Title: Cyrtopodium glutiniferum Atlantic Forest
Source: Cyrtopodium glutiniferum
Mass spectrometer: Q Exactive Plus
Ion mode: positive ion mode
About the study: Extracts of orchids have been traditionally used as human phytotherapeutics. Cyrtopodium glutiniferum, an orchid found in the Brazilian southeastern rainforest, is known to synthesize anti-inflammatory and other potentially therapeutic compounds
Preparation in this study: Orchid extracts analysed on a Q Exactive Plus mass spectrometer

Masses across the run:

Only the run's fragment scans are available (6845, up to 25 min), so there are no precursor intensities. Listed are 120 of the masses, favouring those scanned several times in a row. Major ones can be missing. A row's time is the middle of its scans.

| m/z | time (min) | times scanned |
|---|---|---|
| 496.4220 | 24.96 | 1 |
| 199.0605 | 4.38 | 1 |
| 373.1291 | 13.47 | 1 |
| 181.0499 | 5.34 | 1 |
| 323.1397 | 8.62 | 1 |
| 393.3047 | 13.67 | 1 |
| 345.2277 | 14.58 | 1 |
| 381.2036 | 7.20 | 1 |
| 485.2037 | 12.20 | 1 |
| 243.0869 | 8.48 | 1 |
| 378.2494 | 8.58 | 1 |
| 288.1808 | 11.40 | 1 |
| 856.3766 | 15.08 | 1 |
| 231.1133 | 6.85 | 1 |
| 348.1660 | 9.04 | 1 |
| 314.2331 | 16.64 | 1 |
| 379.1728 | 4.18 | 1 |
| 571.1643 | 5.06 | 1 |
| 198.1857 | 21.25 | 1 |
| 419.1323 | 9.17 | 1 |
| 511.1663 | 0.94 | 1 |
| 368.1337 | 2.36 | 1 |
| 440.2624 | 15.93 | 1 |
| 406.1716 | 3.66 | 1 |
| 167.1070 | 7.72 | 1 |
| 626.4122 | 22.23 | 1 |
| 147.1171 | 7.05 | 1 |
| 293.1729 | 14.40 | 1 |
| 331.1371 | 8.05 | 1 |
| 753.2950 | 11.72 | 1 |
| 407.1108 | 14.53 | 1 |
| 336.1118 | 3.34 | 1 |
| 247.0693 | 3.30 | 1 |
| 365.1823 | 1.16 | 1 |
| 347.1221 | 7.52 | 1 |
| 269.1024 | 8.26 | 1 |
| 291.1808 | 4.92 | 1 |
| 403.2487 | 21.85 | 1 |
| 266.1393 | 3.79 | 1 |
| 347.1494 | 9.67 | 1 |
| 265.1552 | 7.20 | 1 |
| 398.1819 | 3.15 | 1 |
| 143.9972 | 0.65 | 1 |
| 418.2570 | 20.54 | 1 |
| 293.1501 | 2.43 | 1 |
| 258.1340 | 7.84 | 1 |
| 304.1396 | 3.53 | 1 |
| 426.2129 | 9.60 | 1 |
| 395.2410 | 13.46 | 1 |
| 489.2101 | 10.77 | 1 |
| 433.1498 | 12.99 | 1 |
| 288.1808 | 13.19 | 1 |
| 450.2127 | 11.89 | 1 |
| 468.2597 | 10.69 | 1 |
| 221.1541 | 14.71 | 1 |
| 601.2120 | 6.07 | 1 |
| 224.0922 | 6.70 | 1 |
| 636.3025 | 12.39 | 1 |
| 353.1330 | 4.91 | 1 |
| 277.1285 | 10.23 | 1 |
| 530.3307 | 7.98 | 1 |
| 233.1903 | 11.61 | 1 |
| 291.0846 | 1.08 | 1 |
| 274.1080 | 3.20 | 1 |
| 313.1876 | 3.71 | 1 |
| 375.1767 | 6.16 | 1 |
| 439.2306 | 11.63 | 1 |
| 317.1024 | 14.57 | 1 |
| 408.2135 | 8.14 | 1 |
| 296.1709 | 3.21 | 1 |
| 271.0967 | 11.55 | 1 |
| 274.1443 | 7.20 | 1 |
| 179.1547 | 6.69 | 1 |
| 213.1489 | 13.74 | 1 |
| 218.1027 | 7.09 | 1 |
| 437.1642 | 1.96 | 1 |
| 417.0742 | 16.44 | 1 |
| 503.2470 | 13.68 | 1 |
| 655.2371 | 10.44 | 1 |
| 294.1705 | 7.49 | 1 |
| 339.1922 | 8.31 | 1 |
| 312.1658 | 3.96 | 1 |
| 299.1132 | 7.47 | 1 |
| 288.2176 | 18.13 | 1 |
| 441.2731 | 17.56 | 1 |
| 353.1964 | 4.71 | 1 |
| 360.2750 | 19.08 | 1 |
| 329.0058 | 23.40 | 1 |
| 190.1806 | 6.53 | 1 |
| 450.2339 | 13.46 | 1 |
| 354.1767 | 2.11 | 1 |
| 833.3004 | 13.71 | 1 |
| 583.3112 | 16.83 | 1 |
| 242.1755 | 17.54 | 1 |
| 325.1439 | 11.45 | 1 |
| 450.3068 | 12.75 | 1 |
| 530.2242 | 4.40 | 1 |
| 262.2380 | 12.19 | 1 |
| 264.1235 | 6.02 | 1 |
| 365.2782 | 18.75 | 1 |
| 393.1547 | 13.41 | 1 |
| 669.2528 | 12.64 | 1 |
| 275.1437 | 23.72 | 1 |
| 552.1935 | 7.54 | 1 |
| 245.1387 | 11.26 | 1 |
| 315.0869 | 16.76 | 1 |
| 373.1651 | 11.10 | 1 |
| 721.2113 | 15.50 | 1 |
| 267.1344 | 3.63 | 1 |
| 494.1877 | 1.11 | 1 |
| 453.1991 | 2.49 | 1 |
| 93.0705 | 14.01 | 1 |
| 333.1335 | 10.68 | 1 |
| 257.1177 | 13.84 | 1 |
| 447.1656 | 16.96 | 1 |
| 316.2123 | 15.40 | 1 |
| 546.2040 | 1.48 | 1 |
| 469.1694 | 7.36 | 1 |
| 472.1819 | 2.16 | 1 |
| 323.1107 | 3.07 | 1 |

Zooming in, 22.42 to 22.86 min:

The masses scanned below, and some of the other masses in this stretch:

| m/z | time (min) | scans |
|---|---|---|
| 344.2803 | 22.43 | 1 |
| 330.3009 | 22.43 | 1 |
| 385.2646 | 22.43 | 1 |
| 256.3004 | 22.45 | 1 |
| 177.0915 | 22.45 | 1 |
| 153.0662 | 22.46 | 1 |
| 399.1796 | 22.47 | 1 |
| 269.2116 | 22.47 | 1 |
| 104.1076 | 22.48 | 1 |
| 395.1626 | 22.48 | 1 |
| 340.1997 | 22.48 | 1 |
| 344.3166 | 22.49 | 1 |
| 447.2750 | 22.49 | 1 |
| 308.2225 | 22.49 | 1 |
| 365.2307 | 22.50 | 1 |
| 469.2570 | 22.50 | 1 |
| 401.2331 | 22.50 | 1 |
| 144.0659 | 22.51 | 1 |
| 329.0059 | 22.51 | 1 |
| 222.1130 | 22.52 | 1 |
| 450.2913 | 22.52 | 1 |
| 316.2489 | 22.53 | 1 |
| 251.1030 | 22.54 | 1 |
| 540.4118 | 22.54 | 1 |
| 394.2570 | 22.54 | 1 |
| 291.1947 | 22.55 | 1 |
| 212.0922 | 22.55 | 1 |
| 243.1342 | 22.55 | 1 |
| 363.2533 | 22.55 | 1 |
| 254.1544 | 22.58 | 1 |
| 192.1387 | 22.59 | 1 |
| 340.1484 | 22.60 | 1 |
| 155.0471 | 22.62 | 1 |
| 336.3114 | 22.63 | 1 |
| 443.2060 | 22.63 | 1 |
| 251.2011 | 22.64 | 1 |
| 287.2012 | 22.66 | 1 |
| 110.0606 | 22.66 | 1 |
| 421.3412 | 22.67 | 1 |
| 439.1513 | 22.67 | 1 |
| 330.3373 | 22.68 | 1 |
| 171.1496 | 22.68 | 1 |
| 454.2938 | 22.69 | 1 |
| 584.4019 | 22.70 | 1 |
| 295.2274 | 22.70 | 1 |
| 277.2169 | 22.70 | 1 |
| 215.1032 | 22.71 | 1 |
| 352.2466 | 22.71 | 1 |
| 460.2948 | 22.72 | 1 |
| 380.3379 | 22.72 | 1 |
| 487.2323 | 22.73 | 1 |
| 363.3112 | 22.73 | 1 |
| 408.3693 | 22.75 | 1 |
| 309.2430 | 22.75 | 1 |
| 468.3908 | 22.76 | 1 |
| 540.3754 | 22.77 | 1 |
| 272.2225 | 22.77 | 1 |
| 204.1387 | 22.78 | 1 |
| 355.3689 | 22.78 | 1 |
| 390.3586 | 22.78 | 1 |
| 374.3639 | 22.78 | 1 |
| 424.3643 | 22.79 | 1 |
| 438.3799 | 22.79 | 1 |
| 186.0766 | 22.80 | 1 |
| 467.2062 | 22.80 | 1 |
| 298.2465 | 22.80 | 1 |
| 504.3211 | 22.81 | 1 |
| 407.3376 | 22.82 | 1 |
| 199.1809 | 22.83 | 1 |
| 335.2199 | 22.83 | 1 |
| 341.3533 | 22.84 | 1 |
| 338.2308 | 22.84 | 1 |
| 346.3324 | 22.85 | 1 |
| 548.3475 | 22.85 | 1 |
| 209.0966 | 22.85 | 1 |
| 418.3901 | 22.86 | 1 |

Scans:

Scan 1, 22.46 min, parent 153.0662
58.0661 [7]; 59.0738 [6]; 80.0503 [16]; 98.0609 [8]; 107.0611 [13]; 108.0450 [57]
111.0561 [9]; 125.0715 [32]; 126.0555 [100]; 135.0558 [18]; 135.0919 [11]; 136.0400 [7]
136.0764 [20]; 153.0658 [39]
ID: The ion is C7H9N2O2+. Estimated probability 0.99.
Peaks: 80.0503 C5H6N+; 98.0609 C5H8NO+; 107.0611 C6H7N2+; 108.0450 C6H6NO+; 111.0561 C5H7N2O+; 125.0715 C6H9N2O+; 126.0555 C6H8NO2+; 135.0558 C7H7N2O+; 136.0400 C7H6NO2+; 153.0658 C7H9N2O2+ precursor

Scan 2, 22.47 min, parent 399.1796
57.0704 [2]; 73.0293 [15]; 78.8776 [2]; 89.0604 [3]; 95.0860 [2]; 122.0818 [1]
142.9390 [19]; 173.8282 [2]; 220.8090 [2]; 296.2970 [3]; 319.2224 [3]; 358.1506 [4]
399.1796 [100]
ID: Small ions: 122.0818 C4H12NO3+, 95.0860 C7H11+, 89.0604 C4H9O2+, 57.0704 C4H9+. Possible markers: 89.0604 (polyethylene glycol unit). Formula: undetermined. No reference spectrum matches.

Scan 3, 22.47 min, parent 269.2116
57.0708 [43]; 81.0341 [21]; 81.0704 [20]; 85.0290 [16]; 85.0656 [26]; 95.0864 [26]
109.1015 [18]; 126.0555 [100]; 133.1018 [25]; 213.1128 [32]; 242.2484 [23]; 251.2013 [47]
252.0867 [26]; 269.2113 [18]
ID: The ion is C16H29O3+. Estimated probability 0.98.
Peaks: 57.0708 C4H9+; 81.0341 C5H5O+; 81.0704 C6H9+; 85.0290 C4H5O2+; 85.0656 C5H9O+; 95.0864 C7H11+; 109.1015 C8H13+; 133.1018 C10H13+; 251.2013 C16H27O2+; 269.2113 C16H29O3+ precursor

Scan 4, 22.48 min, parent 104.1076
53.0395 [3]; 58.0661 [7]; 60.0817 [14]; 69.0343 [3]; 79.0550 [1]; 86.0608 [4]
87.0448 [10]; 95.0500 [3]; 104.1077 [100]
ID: Best structure, with high confidence: Choline, C[N+](C)(C)CCO (C5H14NO, [M]+). Estimated probability 0.97. Likely class: Organonitrogen compounds.
Candidates for C5H14NO [M]+, with the chance of each: Choline, C[N+](C)(C)CCO (97%); other (3%)
Peaks: 53.0395 C4H5+; 58.0661 C3H8N+ dimethyliminium; 60.0817 C3H10N+ protonated trimethylamine; 104.1077 C5H14NO+ precursor

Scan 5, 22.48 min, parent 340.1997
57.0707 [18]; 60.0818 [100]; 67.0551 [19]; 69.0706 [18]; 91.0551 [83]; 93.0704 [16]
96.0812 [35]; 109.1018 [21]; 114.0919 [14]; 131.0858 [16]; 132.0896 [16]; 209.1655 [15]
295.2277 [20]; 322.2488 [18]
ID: Tentative composition C22H27O3+. The selected precursor is its M+1 isotope peak. Estimated probability 0.70.

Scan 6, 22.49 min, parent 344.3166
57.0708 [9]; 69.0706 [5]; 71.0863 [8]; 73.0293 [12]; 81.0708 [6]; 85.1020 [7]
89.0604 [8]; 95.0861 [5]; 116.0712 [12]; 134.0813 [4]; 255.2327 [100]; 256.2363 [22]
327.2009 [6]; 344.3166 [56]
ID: Ion C20H42NO3+, likely [M]+ of C20H42NO3; structure open. Estimated probability 0.72.
Candidates for C20H42NO3 [M]+, with the chance of each: CCCCCCCCCCCCCC(=O)OCC[N+](C)(C)CCO (in silico) (13%); other (87%)
Peaks: 57.0708 C4H9+; 69.0706 C5H9+; 71.0863 C5H11+; 73.0293 C3H5O2+; 81.0708 C6H9+; 85.1020 C6H13+; 95.0861 C7H11+; 116.0712 C5H10NO2+; 134.0813 C5H12NO3+; 255.2327 C16H31O2+; 344.3166 C20H42NO3+ precursor

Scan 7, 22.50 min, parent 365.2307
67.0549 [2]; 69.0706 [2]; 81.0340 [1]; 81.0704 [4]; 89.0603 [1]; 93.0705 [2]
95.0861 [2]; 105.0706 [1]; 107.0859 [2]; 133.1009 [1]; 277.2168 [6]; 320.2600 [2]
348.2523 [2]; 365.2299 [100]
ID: Ion C19H34NaO5+, likely [M+Na]+ of C19H34O5; structure open. Estimated probability 0.78.
Peaks: 67.0549 C5H7+; 69.0706 C5H9+; 81.0340 C5H5O+; 81.0704 C6H9+; 93.0705 C7H9+; 95.0861 C7H11+; 105.0706 C8H9+; 107.0859 C8H11+; 277.2168 C18H29O2+; 365.2299 C19H34NaO5+ precursor

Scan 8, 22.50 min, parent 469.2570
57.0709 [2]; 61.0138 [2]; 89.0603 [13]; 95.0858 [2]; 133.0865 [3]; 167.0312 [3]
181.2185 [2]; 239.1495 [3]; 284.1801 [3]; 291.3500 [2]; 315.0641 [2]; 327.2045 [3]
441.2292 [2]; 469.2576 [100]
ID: Tentative composition C26H38NaO6+. Estimated probability 0.81.
Peaks: 57.0709 C4H9+; 95.0858 C7H11+; 239.1495 C10H23O6+; 469.2576 C26H38NaO6+ precursor

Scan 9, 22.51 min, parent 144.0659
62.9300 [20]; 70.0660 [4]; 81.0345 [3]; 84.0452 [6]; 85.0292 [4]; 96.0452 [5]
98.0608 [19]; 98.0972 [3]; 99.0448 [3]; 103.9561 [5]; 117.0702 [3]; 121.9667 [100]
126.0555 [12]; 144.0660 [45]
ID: The ion is C6H10NO3+. A better scan would help confirm this. Much of the strong signal is not assigned to this ion.

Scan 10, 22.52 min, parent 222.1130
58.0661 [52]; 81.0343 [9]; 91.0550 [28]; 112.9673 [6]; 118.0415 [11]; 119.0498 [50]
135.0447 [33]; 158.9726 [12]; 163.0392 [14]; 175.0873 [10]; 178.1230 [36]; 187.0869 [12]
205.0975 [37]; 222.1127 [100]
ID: The ion is C12H16NO3+. Estimated probability 1.00.
Peaks: 58.0661 C3H8N+; 81.0343 C5H5O+; 91.0550 C7H7+; 118.0415 C8H6O+•; 119.0498 C8H7O+; 135.0447 C8H7O2+; 163.0392 C9H7O3+; 178.1230 C11H16NO+; 222.1127 C12H16NO3+ precursor

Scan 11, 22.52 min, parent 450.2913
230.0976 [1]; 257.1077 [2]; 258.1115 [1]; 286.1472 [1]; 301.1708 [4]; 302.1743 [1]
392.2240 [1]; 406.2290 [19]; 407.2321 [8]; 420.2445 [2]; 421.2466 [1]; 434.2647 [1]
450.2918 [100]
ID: Tentative composition C31H36N3+. Estimated probability 0.85.
Peaks: 230.0976 C17H12N+; 257.1077 C18H13N2+; 301.1708 C21H21N2+; 406.2290 C28H28N3+; 420.2445 C29H30N3+; 450.2918 C31H36N3+ precursor

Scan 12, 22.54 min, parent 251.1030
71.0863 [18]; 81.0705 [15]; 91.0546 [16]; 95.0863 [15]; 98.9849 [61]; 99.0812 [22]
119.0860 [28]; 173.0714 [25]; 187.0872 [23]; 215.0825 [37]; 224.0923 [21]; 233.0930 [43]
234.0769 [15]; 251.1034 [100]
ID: Tentative composition C12H15N2O4+. Estimated probability 0.65.
Peaks: 71.0863 C5H11+; 81.0705 C6H9+; 91.0546 C7H7+; 95.0863 C7H11+; 99.0812 C6H11O+; 119.0860 C9H11+; 173.0714 C10H9N2O+; 187.0872 C11H11N2O+; 215.0825 C12H11N2O2+; 224.0923 C11H14NO4+; 233.0930 C12H13N2O3+; 234.0769 C12H12NO4+; 251.1034 C12H15N2O4+ precursor

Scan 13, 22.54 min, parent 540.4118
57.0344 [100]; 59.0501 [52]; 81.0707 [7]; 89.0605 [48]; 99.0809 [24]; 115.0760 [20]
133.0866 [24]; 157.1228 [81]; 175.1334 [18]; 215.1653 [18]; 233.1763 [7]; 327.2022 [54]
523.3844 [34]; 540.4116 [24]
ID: Ion C27H58NO9+, likely [M+NH4]+ of C27H54O9; structure open. Estimated probability 0.81.
Candidates for C27H54O9 [M+NH4]+, with the chance of each: C=CCOCC(C)OCC(C)OCC(C)OCC(C)OCC(C)OCC(C)OCC(C)OCC(C)O (in silico) (9%); C=CCOC(C)COC(C)COC(C)COC(C)COC(C)COC(C)COC(C)COC(C)CO (in silico) (6%); CCC(C)(C)C(=O)OCCCOCCCOCCCOCCCOCCCOCCCOCCCO (4%); other (81%)
Peaks: 57.0344 C3H5O+; 59.0501 C3H7O+; 81.0707 C6H9+; 89.0605 C4H9O2+; 99.0809 C6H11O+; 115.0760 C6H11O2+; 133.0866 C6H13O3+; 157.1228 C9H17O2+; 175.1334 C9H19O3+; 215.1653 C12H23O3+; 233.1763 C12H25O4+; 327.2022 C14H31O8+; 540.4116 C27H58NO9+ precursor

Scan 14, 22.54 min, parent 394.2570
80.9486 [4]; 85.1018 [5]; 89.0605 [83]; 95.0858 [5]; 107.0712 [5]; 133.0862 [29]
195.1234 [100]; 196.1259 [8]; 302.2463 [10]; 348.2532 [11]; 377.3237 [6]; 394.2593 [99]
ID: Tentative composition C20H37NNaO5+. Estimated probability 0.51.
Peaks: 85.1018 C6H13+; 95.0858 C7H11+; 107.0712 C4H11O3+; 195.1234 C8H19O5+; 302.2463 C18H33NNaO+; 348.2532 C19H35NNaO3+; 394.2593 C20H37NNaO5+ precursor

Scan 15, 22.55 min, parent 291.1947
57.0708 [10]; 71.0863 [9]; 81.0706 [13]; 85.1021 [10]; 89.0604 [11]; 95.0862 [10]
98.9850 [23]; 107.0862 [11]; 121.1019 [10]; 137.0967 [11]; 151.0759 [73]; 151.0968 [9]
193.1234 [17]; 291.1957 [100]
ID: Small ions: 137.0967 C9H13O+, 121.1019 C9H13+, 107.0862 C8H11+, 95.0862 C7H11+, 89.0604 C4H9O2+, 85.1021 C6H13+, 81.0706 C6H9+, 71.0863 C5H11+. Formula: undetermined. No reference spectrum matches.

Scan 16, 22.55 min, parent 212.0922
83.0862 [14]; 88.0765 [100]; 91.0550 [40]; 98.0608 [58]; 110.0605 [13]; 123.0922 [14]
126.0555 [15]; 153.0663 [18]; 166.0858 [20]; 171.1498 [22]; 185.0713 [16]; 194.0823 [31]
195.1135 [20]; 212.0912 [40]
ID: The ion is C10H14NO4+. Estimated probability 0.99.
Peaks: 83.0862 C6H11+; 88.0765 C4H10NO+; 91.0550 C7H7+; 98.0608 C5H8NO+; 110.0605 C6H8NO+; 126.0555 C6H8NO2+; 194.0823 C10H12NO3+; 212.0912 C10H14NO4+ precursor

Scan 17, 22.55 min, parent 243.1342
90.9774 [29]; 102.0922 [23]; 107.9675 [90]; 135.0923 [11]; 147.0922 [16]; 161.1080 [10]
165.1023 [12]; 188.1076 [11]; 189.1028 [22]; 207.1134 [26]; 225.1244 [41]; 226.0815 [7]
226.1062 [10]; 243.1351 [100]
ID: Tentative composition C11H19N2O4+. Estimated probability 0.79.
Peaks: 102.0922 C5H12NO+; 135.0923 C8H11N2+; 147.0922 C9H11N2+; 161.1080 C10H13N2+; 165.1023 C9H13N2O+; 189.1028 C11H13N2O+; 207.1134 C11H15N2O2+; 225.1244 C11H17N2O3+; 243.1351 C11H19N2O4+ precursor

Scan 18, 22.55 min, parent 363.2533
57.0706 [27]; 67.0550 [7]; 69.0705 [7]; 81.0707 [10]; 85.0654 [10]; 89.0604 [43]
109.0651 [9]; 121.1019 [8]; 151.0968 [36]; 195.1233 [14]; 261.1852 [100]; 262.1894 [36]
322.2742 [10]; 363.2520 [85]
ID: Small ions: 121.1019 C9H13+, 109.0651 C7H9O+, 89.0604 C4H9O2+, 85.0654 C5H9O+, 81.0707 C6H9+, 69.0705 C5H9+, 67.0550 C5H7+, 57.0706 C4H9+. Possible markers: 89.0604 (polyethylene glycol unit). Formula: undetermined. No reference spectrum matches.

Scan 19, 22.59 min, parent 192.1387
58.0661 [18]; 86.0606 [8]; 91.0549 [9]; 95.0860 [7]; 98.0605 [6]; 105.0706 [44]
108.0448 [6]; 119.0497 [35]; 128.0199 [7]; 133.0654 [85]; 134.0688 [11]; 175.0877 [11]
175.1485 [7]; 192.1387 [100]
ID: The ion is C12H18NO+. Estimated probability 0.99.
Peaks: 58.0661 C3H8N+; 86.0606 C4H8NO+; 91.0549 C7H7+; 95.0860 C7H11+; 98.0605 C5H8NO+; 105.0706 C8H9+; 108.0448 C6H6NO+; 119.0497 C8H7O+; 133.0654 C9H9O+; 192.1387 C12H18NO+ precursor

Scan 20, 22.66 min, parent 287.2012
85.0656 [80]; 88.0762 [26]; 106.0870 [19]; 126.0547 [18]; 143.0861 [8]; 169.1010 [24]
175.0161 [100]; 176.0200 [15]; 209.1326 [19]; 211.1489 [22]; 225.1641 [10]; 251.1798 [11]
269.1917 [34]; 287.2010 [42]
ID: Tentative composition C19H27O2+.

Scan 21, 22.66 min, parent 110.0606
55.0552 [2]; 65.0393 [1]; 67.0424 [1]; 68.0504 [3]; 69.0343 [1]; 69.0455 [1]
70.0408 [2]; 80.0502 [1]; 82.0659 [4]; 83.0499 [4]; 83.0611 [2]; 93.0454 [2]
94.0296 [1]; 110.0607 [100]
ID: The ion is C6H8NO+. Estimated probability 0.95.
Peaks: 55.0552 C4H7+; 65.0393 C5H5+; 68.0504 C4H6N+; 69.0343 C4H5O+; 80.0502 C5H6N+; 82.0659 C5H8N+; 83.0499 C5H7O+; 94.0296 C5H4NO+; 110.0607 C6H8NO+ precursor

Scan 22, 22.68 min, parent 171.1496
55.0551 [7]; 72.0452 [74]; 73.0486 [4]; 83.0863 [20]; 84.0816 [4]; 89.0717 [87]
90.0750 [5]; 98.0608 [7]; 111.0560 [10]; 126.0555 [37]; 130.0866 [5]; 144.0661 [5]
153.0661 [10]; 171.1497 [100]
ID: Ion C9H19N2O+, likely [M+H]+ of C9H18N2O; structure open. Estimated probability 0.95.
Candidates for C9H18N2O [M+H]+, with the chance of each: 3-Cyclohexyl-1,1-dimethylurea, CN(C)C(=O)NC1CCCCC1 (20%); other (80%)
Peaks: 55.0551 C4H7+; 72.0452 C3H6NO+; 83.0863 C6H11+; 84.0816 C5H10N+; 89.0717 C3H9N2O+; 98.0608 C5H8NO+; 171.1497 C9H19N2O+ precursor

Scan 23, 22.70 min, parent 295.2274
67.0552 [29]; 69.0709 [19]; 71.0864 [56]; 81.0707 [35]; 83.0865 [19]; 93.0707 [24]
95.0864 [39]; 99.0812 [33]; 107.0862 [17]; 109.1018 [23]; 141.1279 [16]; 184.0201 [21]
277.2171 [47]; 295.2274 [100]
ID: The ion is C18H31O3+. Estimated probability 1.00.
Peaks: 67.0552 C5H7+; 69.0709 C5H9+; 71.0864 C5H11+; 81.0707 C6H9+; 83.0865 C6H11+; 93.0707 C7H9+; 95.0864 C7H11+; 99.0812 C6H11O+; 107.0862 C8H11+; 109.1018 C8H13+; 141.1279 C9H17O+; 277.2171 C18H29O2+; 295.2274 C18H31O3+ precursor

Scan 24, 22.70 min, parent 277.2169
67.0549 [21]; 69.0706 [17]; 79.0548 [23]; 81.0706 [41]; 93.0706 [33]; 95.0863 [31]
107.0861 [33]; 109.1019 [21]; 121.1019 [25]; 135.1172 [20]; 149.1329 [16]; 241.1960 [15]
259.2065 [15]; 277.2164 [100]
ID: The ion is C18H29O2+. Estimated probability 1.00.
Peaks: 67.0549 C5H7+; 69.0706 C5H9+; 79.0548 C6H7+; 81.0706 C6H9+; 93.0706 C7H9+; 95.0863 C7H11+; 107.0861 C8H11+; 109.1019 C8H13+; 121.1019 C9H13+; 135.1172 C10H15+; 149.1329 C11H17+; 241.1960 C18H25+; 259.2065 C18H27O+; 277.2164 C18H29O2+ precursor

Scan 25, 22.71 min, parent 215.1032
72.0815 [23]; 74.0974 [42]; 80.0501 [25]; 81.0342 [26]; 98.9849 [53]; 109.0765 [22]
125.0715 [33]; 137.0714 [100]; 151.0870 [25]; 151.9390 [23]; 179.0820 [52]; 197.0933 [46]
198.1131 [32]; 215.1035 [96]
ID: Ion C9H15N2O4+, likely [M+H]+ of C9H14N2O4; structure open. Estimated probability 0.98.
Candidates for C9H14N2O4 [M+H]+, with the chance of each: 1-(5-methylpyrazin-2-yl)butane-1,2,3,4-tetrol, Cc1cnc(C(O)C(O)C(O)CO)cn1 (5%); 1-(6-methylpyrazin-2-yl)butane-1,2,3,4-tetrol, Cc1cncc(C(O)C(O)C(O)CO)n1 (5%); other (90%)
Peaks: 72.0815 C4H10N+; 74.0974 C4H12N+; 80.0501 C5H6N+; 81.0342 C5H5O+; 109.0765 C6H9N2+; 125.0715 C6H9N2O+; 137.0714 C7H9N2O+; 151.0870 C8H11N2O+; 179.0820 C9H11N2O2+; 197.0933 C9H13N2O3+; 215.1035 C9H15N2O4+ precursor

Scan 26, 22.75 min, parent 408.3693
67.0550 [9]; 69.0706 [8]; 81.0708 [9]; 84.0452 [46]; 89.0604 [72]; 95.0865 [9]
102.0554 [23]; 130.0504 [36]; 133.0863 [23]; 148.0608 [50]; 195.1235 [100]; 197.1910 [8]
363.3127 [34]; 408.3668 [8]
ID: The ion is C22H50NO5+. This ion alone may not settle the call. Estimated probability 0.92.
Peaks: 67.0550 C5H7+; 69.0706 C5H9+; 81.0708 C6H9+; 84.0452 C4H6NO+; 95.0865 C7H11+; 102.0554 C4H8NO2+; 195.1235 C8H19O5+; 197.1910 C13H25O+; 363.3127 C20H43O5+; 408.3668 C22H50NO5+ precursor

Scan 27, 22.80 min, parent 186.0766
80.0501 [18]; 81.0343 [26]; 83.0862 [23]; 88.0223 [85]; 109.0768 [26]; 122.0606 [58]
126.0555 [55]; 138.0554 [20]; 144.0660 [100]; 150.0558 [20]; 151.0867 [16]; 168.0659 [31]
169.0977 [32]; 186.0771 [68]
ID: The ion is C8H12NO4+. Estimated probability 1.00.
Candidates, with the chance of each: N-Acetyl-D-Mannosamine, CC(=O)NC(C=O)C(O)C(O)C(O)CO as [M+H-2H2O]+ (22%); 2-Acetamidoglucal, CC(=O)NC1=COC(CO)C(O)C1O as [M+H-H2O]+ (6%); CC(=O)NC1C2OCC(O2)C(O)C1O as [M+H-H2O]+ (4%); other (68%)
Peaks: 80.0501 C5H6N+; 81.0343 C5H5O+; 83.0862 C6H11+; 122.0606 C7H8NO+; 126.0555 C6H8NO2+; 138.0554 C7H8NO2+; 144.0660 C6H10NO3+; 150.0558 C8H8NO2+; 168.0659 C8H10NO3+; 186.0771 C8H12NO4+ precursor

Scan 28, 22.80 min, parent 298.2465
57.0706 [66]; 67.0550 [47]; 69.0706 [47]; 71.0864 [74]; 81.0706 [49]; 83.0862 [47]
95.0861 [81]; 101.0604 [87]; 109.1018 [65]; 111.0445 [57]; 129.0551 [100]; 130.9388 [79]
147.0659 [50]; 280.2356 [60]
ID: Small ions: 95.0861 C7H11+, 83.0862 C6H11+, 81.0706 C6H9+, 71.0864 C5H11+, 69.0706 C5H9+, 67.0550 C5H7+, 57.0706 C4H9+. Formula: undetermined. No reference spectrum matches.

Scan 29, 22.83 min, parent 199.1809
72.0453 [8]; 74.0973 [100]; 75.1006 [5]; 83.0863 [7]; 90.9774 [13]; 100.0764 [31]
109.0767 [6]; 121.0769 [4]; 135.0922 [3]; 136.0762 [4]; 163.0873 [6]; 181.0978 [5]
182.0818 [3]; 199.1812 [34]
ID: Ion C11H23N2O+, likely [M+H]+ of C11H22N2O; structure open. Estimated probability 0.97. Likely class: Organic carbonic acids and derivatives.
Candidates for C11H22N2O [M+H]+, with the chance of each: 3-cyclohexyl-1,1-diethylurea, CCN(CC)C(=O)NC1CCCCC1 (17%); 3-(cyclopentylmethyl)-1,1-diethylurea, CCN(CC)C(=O)NCC1CCCC1 (5%); other (78%)
Peaks: 72.0453 C3H6NO+; 74.0973 C4H12N+; 83.0863 C6H11+; 100.0764 C5H10NO+; 109.0767 C6H9N2+; 199.1812 C11H23N2O+ precursor

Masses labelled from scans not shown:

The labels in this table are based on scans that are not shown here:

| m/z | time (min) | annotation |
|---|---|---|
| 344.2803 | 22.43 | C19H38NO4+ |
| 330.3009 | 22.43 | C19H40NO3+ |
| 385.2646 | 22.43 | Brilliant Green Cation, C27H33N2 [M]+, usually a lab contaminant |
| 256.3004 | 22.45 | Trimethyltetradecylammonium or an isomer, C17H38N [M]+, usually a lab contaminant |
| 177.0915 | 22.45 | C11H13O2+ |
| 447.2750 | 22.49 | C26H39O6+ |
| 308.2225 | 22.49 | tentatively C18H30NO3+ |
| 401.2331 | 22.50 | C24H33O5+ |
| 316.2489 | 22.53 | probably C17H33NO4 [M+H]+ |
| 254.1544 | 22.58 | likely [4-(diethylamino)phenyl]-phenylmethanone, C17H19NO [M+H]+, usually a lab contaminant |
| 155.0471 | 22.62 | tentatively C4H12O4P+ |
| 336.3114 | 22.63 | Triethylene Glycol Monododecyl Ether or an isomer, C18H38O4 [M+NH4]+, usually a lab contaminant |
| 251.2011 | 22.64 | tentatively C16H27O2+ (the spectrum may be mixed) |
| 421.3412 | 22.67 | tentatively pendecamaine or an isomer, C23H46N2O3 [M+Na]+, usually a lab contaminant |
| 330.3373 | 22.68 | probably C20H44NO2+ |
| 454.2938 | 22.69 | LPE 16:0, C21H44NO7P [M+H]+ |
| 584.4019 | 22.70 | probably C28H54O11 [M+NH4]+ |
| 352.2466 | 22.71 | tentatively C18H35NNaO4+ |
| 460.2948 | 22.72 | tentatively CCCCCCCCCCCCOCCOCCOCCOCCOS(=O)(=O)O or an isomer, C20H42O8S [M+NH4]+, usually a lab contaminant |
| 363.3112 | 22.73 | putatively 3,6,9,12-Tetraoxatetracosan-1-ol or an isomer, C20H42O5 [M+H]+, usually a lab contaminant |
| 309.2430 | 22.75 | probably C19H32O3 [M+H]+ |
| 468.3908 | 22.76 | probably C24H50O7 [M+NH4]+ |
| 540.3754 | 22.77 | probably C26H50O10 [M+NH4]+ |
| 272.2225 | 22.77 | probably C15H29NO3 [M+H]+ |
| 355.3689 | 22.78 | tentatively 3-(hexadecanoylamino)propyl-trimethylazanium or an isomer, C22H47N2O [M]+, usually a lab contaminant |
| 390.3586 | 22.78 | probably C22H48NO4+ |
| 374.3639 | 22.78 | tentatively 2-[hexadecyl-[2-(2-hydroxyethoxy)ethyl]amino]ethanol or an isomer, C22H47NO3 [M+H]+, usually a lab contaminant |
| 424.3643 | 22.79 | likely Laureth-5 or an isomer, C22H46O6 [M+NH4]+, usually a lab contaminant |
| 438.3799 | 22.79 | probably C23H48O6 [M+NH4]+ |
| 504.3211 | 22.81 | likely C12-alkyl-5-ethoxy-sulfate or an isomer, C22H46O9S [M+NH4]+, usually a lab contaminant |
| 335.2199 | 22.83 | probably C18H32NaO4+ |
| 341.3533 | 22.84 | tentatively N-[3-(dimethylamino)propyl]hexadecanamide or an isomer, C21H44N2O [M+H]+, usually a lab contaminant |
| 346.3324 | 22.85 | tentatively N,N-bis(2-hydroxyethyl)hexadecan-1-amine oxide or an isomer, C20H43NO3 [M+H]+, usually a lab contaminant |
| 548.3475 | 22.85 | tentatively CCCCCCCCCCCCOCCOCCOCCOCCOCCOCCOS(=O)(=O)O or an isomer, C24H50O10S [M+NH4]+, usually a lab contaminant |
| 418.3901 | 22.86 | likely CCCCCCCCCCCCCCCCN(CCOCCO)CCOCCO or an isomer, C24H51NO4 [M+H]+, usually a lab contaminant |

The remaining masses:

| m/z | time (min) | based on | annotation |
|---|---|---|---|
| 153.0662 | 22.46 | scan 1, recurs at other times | C7H9N2O2+ (perhaps background, or a peak's tail) |
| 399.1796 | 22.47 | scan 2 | unknown |
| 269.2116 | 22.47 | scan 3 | C16H29O3+ |
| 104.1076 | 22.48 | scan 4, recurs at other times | Choline, C5H14NO [M]+ (perhaps background, or a peak's tail) |
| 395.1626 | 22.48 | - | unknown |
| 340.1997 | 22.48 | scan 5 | perhaps an isotope peak of C22H27O3+ |
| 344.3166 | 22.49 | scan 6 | probably C20H42NO3 [M]+ |
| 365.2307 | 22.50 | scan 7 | probably C19H34O5 [M+Na]+ |
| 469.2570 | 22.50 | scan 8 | tentatively C26H38NaO6+ |
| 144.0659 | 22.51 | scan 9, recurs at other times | probably C6H10NO3+ (the spectrum may be mixed) (perhaps background, or a peak's tail) |
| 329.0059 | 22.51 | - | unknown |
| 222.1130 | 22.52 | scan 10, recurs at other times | C12H16NO3+ (perhaps background, or a peak's tail) |
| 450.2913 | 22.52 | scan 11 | tentatively C31H36N3+ |
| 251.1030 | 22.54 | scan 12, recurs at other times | tentatively C12H15N2O4+ (perhaps background, or a peak's tail) |
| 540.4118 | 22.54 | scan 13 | probably C27H54O9 [M+NH4]+ |
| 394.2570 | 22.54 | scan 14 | tentatively C20H37NNaO5+ |
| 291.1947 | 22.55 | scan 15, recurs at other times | unknown (perhaps background, or a peak's tail) |
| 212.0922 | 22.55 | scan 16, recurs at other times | C10H14NO4+ (perhaps background, or a peak's tail) |
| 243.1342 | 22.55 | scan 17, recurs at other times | tentatively C11H19N2O4+ (perhaps background, or a peak's tail) |
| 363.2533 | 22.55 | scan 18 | unknown |
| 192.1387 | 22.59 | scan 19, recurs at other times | C12H18NO+ (perhaps background, or a peak's tail) |
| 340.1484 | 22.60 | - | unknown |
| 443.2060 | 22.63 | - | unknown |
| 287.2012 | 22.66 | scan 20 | tentatively C19H27O2+ |
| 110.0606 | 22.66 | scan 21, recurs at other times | C6H8NO+ (perhaps background, or a peak's tail) |
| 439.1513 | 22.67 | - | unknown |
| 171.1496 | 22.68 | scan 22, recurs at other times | probably C9H18N2O [M+H]+ (perhaps background, or a peak's tail) |
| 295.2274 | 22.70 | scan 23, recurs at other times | C18H31O3+ (perhaps background, or a peak's tail) |
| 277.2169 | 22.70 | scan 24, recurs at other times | C18H29O2+ (perhaps background, or a peak's tail) |
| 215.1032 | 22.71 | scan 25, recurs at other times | probably C9H14N2O4 [M+H]+ (perhaps background, or a peak's tail) |
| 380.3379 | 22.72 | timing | probably [M+NH4]+ of the molecule that gives 363.3112 (putatively 3,6,9,12-Tetraoxatetracosan-1-ol or an isomer), usually a lab contaminant |
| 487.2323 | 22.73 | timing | probably [M+2Na-H]+ of the molecule that gives 460.2948 (tentatively CCCCCCCCCCCCOCCOCCOCCOCCOS(=O)(=O)O or an isomer), usually a lab contaminant |
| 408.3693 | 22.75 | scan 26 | probably C22H50NO5+ |
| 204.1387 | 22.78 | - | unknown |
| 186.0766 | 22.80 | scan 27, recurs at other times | C8H12NO4+ (perhaps background, or a peak's tail) |
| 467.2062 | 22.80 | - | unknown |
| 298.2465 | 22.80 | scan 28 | unknown |
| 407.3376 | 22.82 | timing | probably [M+H]+ of the molecule that gives 424.3643 (likely Laureth-5 or an isomer), usually a lab contaminant |
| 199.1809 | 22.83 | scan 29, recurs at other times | probably C11H22N2O [M+H]+ (perhaps background, or a peak's tail) |
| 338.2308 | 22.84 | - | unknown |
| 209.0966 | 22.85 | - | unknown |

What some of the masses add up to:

- At 22.72 min, 2 masses probably come from one molecule, tentatively CCCCCCCCCCCCOCCOCCOCCOCCOS(=O)(=O)O or an isomer (C20H42O8S), usually a lab contaminant: 460.2948 [M+NH4]+ and 487.2323 [M+2Na-H]+.
- At 22.73 min, 2 masses probably come from one molecule, putatively 3,6,9,12-Tetraoxatetracosan-1-ol or an isomer (C20H42O5), usually a lab contaminant: 363.3112 [M+H]+ and 380.3379 [M+NH4]+.
- At 22.79 min, 2 masses probably come from one molecule, likely Laureth-5 or an isomer (C22H46O6), usually a lab contaminant: 424.3643 [M+NH4]+ and 407.3376 [M+H]+.